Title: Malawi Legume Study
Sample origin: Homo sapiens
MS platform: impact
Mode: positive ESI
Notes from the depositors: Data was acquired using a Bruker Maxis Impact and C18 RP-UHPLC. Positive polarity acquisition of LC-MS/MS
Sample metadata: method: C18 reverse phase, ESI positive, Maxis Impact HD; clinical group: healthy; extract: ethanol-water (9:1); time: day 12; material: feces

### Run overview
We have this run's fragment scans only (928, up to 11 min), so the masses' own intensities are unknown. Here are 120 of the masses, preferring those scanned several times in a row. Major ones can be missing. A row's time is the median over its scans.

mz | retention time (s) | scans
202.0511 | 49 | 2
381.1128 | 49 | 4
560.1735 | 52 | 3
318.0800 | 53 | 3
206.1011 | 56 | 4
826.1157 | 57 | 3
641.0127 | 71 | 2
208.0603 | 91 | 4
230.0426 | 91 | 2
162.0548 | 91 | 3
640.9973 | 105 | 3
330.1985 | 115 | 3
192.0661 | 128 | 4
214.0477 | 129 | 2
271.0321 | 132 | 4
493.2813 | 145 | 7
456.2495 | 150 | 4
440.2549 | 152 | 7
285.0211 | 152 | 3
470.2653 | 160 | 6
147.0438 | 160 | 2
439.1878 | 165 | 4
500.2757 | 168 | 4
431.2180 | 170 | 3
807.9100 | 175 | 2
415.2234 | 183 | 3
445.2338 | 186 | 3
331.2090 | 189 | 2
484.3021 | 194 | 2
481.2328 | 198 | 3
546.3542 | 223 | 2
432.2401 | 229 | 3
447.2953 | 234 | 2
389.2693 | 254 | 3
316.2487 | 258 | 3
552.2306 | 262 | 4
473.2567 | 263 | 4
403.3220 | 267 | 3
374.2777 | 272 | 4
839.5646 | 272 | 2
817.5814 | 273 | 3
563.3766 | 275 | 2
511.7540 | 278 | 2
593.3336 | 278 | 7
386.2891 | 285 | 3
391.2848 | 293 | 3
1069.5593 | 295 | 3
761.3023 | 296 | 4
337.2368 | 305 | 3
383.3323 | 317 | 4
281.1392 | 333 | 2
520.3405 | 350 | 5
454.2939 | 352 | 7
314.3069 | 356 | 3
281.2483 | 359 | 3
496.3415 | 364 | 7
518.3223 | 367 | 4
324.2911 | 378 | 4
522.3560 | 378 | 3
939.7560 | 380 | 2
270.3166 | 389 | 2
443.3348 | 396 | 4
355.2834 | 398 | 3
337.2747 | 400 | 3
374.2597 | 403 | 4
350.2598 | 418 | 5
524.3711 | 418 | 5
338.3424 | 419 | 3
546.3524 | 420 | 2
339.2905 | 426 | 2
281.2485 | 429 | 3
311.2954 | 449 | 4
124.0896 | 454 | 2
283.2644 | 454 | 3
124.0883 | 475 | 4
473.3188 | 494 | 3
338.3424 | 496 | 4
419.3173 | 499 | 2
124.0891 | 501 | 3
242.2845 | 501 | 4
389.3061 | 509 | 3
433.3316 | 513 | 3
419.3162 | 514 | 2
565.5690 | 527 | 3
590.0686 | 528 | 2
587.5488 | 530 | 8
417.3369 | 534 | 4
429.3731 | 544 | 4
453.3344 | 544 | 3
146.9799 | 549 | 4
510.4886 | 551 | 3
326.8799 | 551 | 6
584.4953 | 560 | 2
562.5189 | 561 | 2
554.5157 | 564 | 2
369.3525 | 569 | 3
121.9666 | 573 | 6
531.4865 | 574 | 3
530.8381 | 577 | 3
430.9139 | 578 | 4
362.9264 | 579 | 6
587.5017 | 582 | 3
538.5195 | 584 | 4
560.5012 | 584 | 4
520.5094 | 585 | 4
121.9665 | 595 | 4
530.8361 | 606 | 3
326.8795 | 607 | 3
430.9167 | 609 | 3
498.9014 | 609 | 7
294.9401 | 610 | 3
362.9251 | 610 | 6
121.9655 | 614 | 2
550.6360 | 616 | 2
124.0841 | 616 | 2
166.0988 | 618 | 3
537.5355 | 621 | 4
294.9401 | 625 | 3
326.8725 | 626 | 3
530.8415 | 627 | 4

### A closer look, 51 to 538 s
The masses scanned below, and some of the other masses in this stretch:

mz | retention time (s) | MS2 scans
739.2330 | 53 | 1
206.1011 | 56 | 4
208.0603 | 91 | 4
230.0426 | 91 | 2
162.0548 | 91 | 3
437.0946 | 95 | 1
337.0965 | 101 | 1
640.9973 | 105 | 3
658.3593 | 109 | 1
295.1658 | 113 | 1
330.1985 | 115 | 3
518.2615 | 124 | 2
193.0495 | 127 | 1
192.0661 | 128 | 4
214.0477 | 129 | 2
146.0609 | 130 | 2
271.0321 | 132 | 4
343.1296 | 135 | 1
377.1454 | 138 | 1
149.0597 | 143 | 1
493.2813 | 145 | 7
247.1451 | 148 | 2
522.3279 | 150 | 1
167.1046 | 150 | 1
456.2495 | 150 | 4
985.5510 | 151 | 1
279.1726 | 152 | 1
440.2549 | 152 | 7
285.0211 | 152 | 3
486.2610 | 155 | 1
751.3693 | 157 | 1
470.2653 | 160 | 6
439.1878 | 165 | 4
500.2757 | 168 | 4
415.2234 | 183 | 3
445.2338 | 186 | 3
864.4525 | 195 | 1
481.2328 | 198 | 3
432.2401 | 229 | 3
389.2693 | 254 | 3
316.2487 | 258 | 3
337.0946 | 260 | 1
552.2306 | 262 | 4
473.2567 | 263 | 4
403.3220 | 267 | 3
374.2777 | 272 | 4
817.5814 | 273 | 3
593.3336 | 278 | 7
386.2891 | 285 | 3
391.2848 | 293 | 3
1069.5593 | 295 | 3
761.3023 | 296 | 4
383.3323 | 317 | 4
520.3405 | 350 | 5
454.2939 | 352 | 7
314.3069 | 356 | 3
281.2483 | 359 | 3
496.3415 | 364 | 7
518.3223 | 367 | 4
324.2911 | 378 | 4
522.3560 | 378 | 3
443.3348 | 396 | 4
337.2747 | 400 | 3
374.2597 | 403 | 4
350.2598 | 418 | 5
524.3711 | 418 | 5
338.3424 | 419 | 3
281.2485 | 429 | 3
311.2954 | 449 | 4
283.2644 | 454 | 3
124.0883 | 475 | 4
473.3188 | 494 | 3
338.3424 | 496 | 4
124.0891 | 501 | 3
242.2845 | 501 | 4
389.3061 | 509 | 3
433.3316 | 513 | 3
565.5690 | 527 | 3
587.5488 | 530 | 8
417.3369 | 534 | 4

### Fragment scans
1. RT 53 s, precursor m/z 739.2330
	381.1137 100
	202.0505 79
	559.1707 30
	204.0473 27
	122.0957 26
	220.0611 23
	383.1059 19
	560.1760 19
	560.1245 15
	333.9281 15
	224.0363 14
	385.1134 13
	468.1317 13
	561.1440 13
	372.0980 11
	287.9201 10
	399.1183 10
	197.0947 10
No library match. No confident formula. Losses from the precursor: C6H12O6 to 559.1707.

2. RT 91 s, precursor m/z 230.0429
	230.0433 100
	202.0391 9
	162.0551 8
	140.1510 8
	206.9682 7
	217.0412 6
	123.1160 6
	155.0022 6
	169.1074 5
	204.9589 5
Ion formula probably C10H9NNaO4+. This ion alone may not settle the call.

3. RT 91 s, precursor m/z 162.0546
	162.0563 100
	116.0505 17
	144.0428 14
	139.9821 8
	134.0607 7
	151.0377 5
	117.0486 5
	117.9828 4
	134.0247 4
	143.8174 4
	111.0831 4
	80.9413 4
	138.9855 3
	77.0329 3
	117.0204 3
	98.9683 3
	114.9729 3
Ion formula C9H8NO2+; adduct and structure open. May be an in-source fragment.

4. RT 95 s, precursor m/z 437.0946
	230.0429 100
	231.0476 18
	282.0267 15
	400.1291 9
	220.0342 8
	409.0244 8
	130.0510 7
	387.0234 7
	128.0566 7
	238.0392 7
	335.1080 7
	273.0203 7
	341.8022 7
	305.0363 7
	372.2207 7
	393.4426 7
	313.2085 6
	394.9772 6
Ion formula probably C20H18N2NaO8+. A better scan would help confirm this. Estimated probability 0.76.
Assigned peaks: 130.0510 = C5H8NO3+; 230.0429 = C10H9NNaO4+; 305.0363 = C11H10N2NaO7+

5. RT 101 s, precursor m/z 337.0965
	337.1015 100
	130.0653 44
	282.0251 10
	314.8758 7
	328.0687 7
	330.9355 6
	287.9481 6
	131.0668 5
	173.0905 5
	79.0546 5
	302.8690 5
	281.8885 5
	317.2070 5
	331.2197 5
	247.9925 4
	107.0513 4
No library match. No confident formula. Low-mass fragments fit 130.0653 C9H8N+, 79.0546 C6H7+. Often a marker: 130.0653 (indole methylene); isomers are possible.

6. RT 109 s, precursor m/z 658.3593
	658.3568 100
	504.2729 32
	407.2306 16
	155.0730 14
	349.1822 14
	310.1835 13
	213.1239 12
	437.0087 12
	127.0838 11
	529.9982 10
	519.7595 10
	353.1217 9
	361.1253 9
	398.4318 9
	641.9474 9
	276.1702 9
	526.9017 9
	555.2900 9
Ion formula C32H48N7O8+; adduct and structure open. A better scan would help confirm this.

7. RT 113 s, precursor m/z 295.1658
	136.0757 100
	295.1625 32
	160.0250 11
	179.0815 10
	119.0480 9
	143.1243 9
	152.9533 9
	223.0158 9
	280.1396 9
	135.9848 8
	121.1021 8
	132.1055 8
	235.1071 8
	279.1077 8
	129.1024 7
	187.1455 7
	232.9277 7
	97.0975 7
[M+H]+ of C15H22N2O4; a weak lead is H-Tyr-Ile-OH, CCC(C)C(NC(=O)C(N)Cc1ccc(O)cc1)C(=O)O or something close to it. Estimated probability 0.58.
Assigned peaks: 121.1021 = C9H13+; 129.1024 = C6H13N2O+; 136.0757 = C8H10NO+; 179.0815 = C9H11N2O2+; 187.1455 = C9H19N2O2+; 235.1071 = C12H15N2O3+ loss of C3H8O; 295.1625 = C15H23N2O4+ precursor

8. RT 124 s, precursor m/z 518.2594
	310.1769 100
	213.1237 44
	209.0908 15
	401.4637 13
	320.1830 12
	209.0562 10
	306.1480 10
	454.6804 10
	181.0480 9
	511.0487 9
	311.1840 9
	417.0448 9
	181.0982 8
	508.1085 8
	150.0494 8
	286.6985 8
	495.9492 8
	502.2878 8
Ion C25H36N5O7+, likely [M+H]+ of C25H35N5O7; structure open. A better scan would help confirm this. Estimated probability 0.84.
Assigned peaks: 181.0982 = C9H13N2O2+; 209.0562 = C9H9N2O4+; 213.1237 = C10H17N2O3+; 306.1480 = C20H20NO2+; 310.1769 = C15H24N3O4+; 320.1830 = C13H26N3O6+
Ranked candidates for C25H35N5O7 [M+H]+: O=C1CCC(C(=O)N2CCCC2C(=O)N2CCCC2C(=O)N2CCCC2C(=O)N2CCCC2C(=O)O)N1 (in silico): 0.15; none of these: 0.85

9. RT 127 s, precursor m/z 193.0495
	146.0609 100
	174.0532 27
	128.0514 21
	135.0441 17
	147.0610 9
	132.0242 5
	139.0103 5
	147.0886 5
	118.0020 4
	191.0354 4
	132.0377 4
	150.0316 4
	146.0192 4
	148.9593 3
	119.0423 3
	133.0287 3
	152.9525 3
Ion formula probably C10H9O4+. Much of the strong signal is not assigned to this ion.

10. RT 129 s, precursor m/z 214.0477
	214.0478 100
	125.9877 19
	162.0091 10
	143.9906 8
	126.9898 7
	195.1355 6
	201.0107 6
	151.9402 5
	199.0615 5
Ion formula probably C10H9NNaO3+. This ion alone may not settle the call.

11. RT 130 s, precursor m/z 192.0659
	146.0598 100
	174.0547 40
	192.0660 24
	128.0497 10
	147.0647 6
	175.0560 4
Likely (2-oxo-2,3-dihydro-1H-indol-3-yl)acetic acid, O=C(O)CC1C(O)=Nc2ccccc21 (C10H9NO3, [M+H]+). Estimated probability 0.78. Likely class: Indoles and derivatives.
Assigned peaks: 128.0497 = C9H6N+ loss of CH2O2 + H2O; 146.0598 = C9H8NO+ loss of CH2O2; 174.0547 = C10H8NO2+ loss of H2O; 192.0660 = C10H10NO3+ precursor
Ranked candidates for C10H9NO3 [M+H]+: (2-oxo-2,3-dihydro-1H-indol-3-yl)acetic acid, O=C(O)CC1C(O)=Nc2ccccc21: 0.78; 4-hydroxy-1,2-dihydroquinoline-2-carboxylic acid, O=C(O)C1C=C(O)c2ccccc2N1: 0.03; none of these: 0.19

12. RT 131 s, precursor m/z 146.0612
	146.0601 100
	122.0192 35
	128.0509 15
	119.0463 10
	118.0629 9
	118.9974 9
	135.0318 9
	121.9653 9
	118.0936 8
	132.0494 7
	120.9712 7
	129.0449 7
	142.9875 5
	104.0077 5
Ion formula probably C9H8NO+. A better scan would help confirm this.

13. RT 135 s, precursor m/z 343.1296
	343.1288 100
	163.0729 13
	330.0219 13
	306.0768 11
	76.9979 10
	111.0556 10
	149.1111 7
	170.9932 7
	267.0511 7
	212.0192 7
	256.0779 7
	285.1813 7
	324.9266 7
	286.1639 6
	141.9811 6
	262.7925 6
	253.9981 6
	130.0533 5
Ion formula probably C18H19N2O5+. A better scan would help confirm this.

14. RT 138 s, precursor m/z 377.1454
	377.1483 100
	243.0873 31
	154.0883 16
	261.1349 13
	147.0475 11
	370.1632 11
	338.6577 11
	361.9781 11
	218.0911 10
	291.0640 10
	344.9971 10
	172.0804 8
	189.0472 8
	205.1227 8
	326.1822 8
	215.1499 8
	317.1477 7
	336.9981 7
Ion formula C17H21N4O6+; adduct and structure open. A better scan would help confirm this.

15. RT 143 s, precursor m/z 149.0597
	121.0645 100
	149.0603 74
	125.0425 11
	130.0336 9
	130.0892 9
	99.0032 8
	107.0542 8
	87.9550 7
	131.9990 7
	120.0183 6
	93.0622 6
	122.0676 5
Ion C9H9O2+, likely [M+H]+ of C9H8O2; structure open. A better scan would help confirm this. Estimated probability 0.88.
Assigned peaks: 121.0645 = C8H9O+ loss of CO; 149.0603 = C9H9O2+ precursor

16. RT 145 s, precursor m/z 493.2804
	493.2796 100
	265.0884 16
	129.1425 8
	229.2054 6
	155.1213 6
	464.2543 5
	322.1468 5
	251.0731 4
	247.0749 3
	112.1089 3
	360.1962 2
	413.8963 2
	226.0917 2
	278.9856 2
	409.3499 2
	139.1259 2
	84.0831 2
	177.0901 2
Ion formula probably C28H37N4O4+. A better scan would help confirm this.

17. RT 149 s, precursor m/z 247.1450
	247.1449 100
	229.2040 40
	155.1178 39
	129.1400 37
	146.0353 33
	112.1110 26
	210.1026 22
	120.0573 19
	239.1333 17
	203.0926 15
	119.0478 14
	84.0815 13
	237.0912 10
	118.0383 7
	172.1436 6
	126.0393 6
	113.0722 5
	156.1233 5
Ion formula probably C14H19N2O2+. A better scan would help confirm this.

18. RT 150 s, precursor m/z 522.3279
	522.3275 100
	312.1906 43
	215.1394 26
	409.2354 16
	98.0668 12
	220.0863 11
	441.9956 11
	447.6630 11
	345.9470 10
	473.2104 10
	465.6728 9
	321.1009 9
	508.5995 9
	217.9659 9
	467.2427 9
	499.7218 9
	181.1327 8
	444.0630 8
Ion formula C26H44N5O6+; adduct and structure open. A better scan would help confirm this.

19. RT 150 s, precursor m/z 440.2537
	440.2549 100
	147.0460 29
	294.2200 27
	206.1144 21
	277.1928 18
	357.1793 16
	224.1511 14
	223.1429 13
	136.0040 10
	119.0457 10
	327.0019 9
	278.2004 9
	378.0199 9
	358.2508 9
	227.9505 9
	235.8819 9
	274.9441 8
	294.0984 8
Ion C25H34N3O4+, likely [M+H]+ of C25H33N3O4; structure open. A better scan would help confirm this. Estimated probability 0.85.
Assigned peaks: 119.0457 = C3H7N2O3+; 206.1144 = C7H16N3O4+; 223.1429 = C12H19N2O2+; 224.1511 = C12H20N2O2+•; 277.1928 = C16H25N2O2+; 278.2004 = C16H26N2O2+•; 294.0984 = C17H14N2O3+•; 357.1793 = C20H25N2O4+ loss of C5H9N; 440.2549 = C25H34N3O4+ precursor
Ranked candidates for C25H33N3O4 [M+H]+: O=C(C=Cc1ccc(O)cc1)NCCCCNCCCNC(=O)CCc1ccc(O)cc1 (in silico): 0.12; O=C(C=Cc1ccc(O)cc1)NCCCNCCCCNC(=O)CCc1ccc(O)cc1 (in silico): 0.04; none of these: 0.84

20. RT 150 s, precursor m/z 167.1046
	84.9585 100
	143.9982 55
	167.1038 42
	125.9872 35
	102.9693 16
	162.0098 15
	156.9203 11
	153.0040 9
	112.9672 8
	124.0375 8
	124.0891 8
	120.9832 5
Reads as inorganic or metal-containing ion. A better scan would help confirm this. Estimated probability 0.63.

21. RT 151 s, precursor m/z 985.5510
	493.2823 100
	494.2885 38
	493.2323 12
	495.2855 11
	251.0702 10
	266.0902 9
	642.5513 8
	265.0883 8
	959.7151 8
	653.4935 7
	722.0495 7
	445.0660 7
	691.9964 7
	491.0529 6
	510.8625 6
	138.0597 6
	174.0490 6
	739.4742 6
Ion formula probably C56H73N8O8+. This ion alone may not settle the call. Estimated probability 0.70.
Assigned peaks: 251.0702 = C16H11O3+; 265.0883 = C6H13N6O6+

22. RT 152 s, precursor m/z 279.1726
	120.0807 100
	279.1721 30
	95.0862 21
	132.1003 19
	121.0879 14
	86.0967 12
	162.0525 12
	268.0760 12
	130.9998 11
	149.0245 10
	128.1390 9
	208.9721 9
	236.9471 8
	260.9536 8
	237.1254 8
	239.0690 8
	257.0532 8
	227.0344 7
Ion C15H23N2O3+, likely [M+H]+ of C15H22N2O3; structure open. Estimated probability 0.78.
Assigned peaks: 86.0967 = C5H12N+; 95.0862 = C7H11+; 120.0807 = C8H10N+; 121.0879 = C8H11N+•; 149.0245 = C8H5O3+; 279.1721 = C15H23N2O3+ precursor

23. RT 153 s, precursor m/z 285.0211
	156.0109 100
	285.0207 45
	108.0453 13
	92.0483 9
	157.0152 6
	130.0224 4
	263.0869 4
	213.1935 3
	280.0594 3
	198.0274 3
Likely Sulfachloropyridazine, Nc1ccc(S(=O)(=O)Nc2ccc(Cl)nn2)cc1 (C10H9ClN4O2S, [M+H]+). Estimated probability 0.72. Likely class: Benzene and substituted derivatives.
Assigned peaks: 108.0453 = C6H6NO+; 156.0109 = C6H6NO2S+ (*S(=O)(=O)c1ccc(N)cc1); 285.0207 = C10H10ClN4O2S+ precursor
Ranked candidates for C10H9ClN4O2S [M+H]+: Sulfachloropyridazine, Nc1ccc(S(=O)(=O)Nc2ccc(Cl)nn2)cc1: 0.72; Sulfaclozine, Nc1ccc(S(=O)(=O)Nc2cncc(Cl)n2)cc1: 0.09; none of these: 0.19

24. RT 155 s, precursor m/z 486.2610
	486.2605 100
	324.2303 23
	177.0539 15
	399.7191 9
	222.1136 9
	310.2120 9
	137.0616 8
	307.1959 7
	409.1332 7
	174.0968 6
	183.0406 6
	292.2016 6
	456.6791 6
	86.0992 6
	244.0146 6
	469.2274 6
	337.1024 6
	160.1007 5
Ion formula probably C26H36N3O6+. A better scan would help confirm this.

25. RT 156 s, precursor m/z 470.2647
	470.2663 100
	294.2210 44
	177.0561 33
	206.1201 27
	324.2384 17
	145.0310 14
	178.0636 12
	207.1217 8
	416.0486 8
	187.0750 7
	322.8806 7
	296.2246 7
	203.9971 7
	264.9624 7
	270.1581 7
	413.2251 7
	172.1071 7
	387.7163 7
Ion formula probably C26H36N3O5+.

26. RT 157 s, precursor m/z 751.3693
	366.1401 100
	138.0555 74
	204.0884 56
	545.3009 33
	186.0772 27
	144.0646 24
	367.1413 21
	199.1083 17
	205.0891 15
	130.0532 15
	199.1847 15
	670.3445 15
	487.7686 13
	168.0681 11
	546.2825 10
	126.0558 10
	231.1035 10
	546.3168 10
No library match. No confident formula. Low-mass fragments fit 138.0555 C7H8NO2+, 126.0558 C6H8NO2+.

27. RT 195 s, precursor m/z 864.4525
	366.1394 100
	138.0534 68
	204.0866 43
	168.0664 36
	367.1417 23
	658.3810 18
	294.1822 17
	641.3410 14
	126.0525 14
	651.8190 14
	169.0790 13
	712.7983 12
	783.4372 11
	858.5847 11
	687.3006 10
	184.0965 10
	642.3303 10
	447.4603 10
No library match. No confident formula. Low-mass fragments fit 168.0664 C8H10NO3+.

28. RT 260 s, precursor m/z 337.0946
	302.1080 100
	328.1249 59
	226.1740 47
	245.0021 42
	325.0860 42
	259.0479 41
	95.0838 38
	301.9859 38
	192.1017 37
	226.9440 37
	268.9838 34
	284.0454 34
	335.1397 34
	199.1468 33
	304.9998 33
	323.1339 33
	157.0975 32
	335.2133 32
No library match. No confident formula. Losses from the precursor: C6H6 to 259.0479.

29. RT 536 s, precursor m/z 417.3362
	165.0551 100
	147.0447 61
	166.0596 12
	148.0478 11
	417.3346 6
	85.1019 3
Ion formula C27H45O3+; adduct and structure open. A better scan would help confirm this. Estimated probability 0.92.
Assigned peaks: 147.0447 = C9H7O2+; 165.0551 = C9H9O3+; 417.3346 = C27H45O3+ precursor
Ranked candidates for C27H44O3 [M+H]+: 3-(4-octadecoxyphenyl)prop-2-enoic acid, CCCCCCCCCCCCCCCCCCOc1ccc(C=CC(=O)O)cc1: 0.12; none of these: 0.88

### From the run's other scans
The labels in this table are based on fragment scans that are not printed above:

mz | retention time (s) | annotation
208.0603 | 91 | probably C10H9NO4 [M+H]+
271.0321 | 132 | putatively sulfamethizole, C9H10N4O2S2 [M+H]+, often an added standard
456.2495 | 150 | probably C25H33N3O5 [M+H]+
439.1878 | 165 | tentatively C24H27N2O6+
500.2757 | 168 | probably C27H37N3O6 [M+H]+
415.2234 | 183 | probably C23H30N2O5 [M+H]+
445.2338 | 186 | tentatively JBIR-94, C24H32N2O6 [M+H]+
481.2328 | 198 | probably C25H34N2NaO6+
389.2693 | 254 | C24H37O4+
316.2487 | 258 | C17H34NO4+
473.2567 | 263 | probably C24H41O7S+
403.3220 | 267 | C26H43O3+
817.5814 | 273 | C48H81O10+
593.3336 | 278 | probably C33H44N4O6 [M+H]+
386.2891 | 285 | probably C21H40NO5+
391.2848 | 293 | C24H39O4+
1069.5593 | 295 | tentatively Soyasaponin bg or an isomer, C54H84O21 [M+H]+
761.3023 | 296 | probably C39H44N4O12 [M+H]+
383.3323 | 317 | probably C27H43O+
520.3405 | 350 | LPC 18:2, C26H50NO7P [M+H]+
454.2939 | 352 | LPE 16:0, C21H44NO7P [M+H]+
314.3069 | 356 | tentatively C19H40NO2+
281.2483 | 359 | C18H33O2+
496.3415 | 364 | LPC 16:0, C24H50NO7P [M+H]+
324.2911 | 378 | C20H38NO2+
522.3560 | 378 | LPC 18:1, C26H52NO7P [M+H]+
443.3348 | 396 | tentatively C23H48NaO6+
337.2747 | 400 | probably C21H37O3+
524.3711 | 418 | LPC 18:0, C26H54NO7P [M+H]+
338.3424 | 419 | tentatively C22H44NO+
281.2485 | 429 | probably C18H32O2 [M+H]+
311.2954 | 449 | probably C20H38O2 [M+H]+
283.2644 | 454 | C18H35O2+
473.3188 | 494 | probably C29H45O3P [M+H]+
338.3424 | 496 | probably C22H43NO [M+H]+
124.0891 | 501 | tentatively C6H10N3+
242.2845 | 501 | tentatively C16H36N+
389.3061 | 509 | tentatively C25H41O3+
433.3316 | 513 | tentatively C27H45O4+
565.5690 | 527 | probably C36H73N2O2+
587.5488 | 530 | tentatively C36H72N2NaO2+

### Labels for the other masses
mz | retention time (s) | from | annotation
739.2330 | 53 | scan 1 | unassigned
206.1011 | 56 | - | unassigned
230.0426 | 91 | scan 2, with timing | probably [M+Na]+ of the molecule that gives 208.0603 (C10H9NO4)
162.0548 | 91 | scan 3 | probably C9H8NO2+
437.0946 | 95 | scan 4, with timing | probably [2M+Na]+ of the molecule that gives 208.0603 (C10H9NO4)
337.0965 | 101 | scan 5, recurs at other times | unassigned (perhaps background, or a peak's tail)
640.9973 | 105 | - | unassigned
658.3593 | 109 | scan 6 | probably C32H48N7O8+
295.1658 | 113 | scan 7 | tentatively H-Tyr-Ile-OH or an isomer, C15H22N2O4 [M+H]+
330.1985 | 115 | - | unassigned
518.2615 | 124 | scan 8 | probably C25H35N5O7 [M+H]+
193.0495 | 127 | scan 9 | tentatively C10H9O4+ (the spectrum may be mixed)
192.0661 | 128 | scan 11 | likely (2-oxo-2,3-dihydro-1H-indol-3-yl)acetic acid, C10H9NO3 [M+H]+
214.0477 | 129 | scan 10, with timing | probably [M+Na]+ of the molecule that gives 192.0661 (likely (2-oxo-2,3-dihydro-1H-indol-3-yl)acetic acid)
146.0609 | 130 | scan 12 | tentatively C9H8NO+
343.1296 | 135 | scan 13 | tentatively C18H19N2O5+
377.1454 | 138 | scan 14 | probably C17H21N4O6+
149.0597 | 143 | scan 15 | probably C9H8O2 [M+H]+
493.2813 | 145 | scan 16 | tentatively C28H37N4O4+
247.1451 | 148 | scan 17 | tentatively C14H19N2O2+
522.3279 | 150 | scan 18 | probably C26H44N5O6+
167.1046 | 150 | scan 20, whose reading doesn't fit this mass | unassigned
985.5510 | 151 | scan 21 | tentatively C56H73N8O8+
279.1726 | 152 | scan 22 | probably C15H22N2O3 [M+H]+
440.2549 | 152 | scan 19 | probably C25H33N3O4 [M+H]+
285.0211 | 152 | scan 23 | likely Sulfachloropyridazine, C10H9ClN4O2S [M+H]+, often an added standard
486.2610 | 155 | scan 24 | tentatively C26H36N3O6+
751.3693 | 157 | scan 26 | unassigned
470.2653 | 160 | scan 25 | tentatively C26H36N3O5+
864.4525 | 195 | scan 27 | unassigned
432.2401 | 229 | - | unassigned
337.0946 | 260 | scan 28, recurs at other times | unassigned (perhaps background, or a peak's tail)
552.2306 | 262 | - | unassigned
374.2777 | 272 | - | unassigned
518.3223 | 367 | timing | probably [M+Na]+ of the molecule that gives 496.3415 (LPC 16:0)
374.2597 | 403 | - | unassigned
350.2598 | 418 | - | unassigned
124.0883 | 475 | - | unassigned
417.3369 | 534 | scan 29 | probably C27H45O3+

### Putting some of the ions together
- At 91 s, 3 masses probably come from one molecule, C10H9NO4: 208.0603 [M+H]+, 230.0426 [M+Na]+ and 437.0946 [2M+Na]+.
- At 128 s, 2 masses probably come from one molecule, likely (2-oxo-2,3-dihydro-1H-indol-3-yl)acetic acid (C10H9NO3): 192.0661 [M+H]+ and 214.0477 [M+Na]+.
- At 364 s, 2 masses probably come from one molecule, LPC 16:0 (C24H50NO7P): 496.3415 [M+H]+ and 518.3223 [M+Na]+.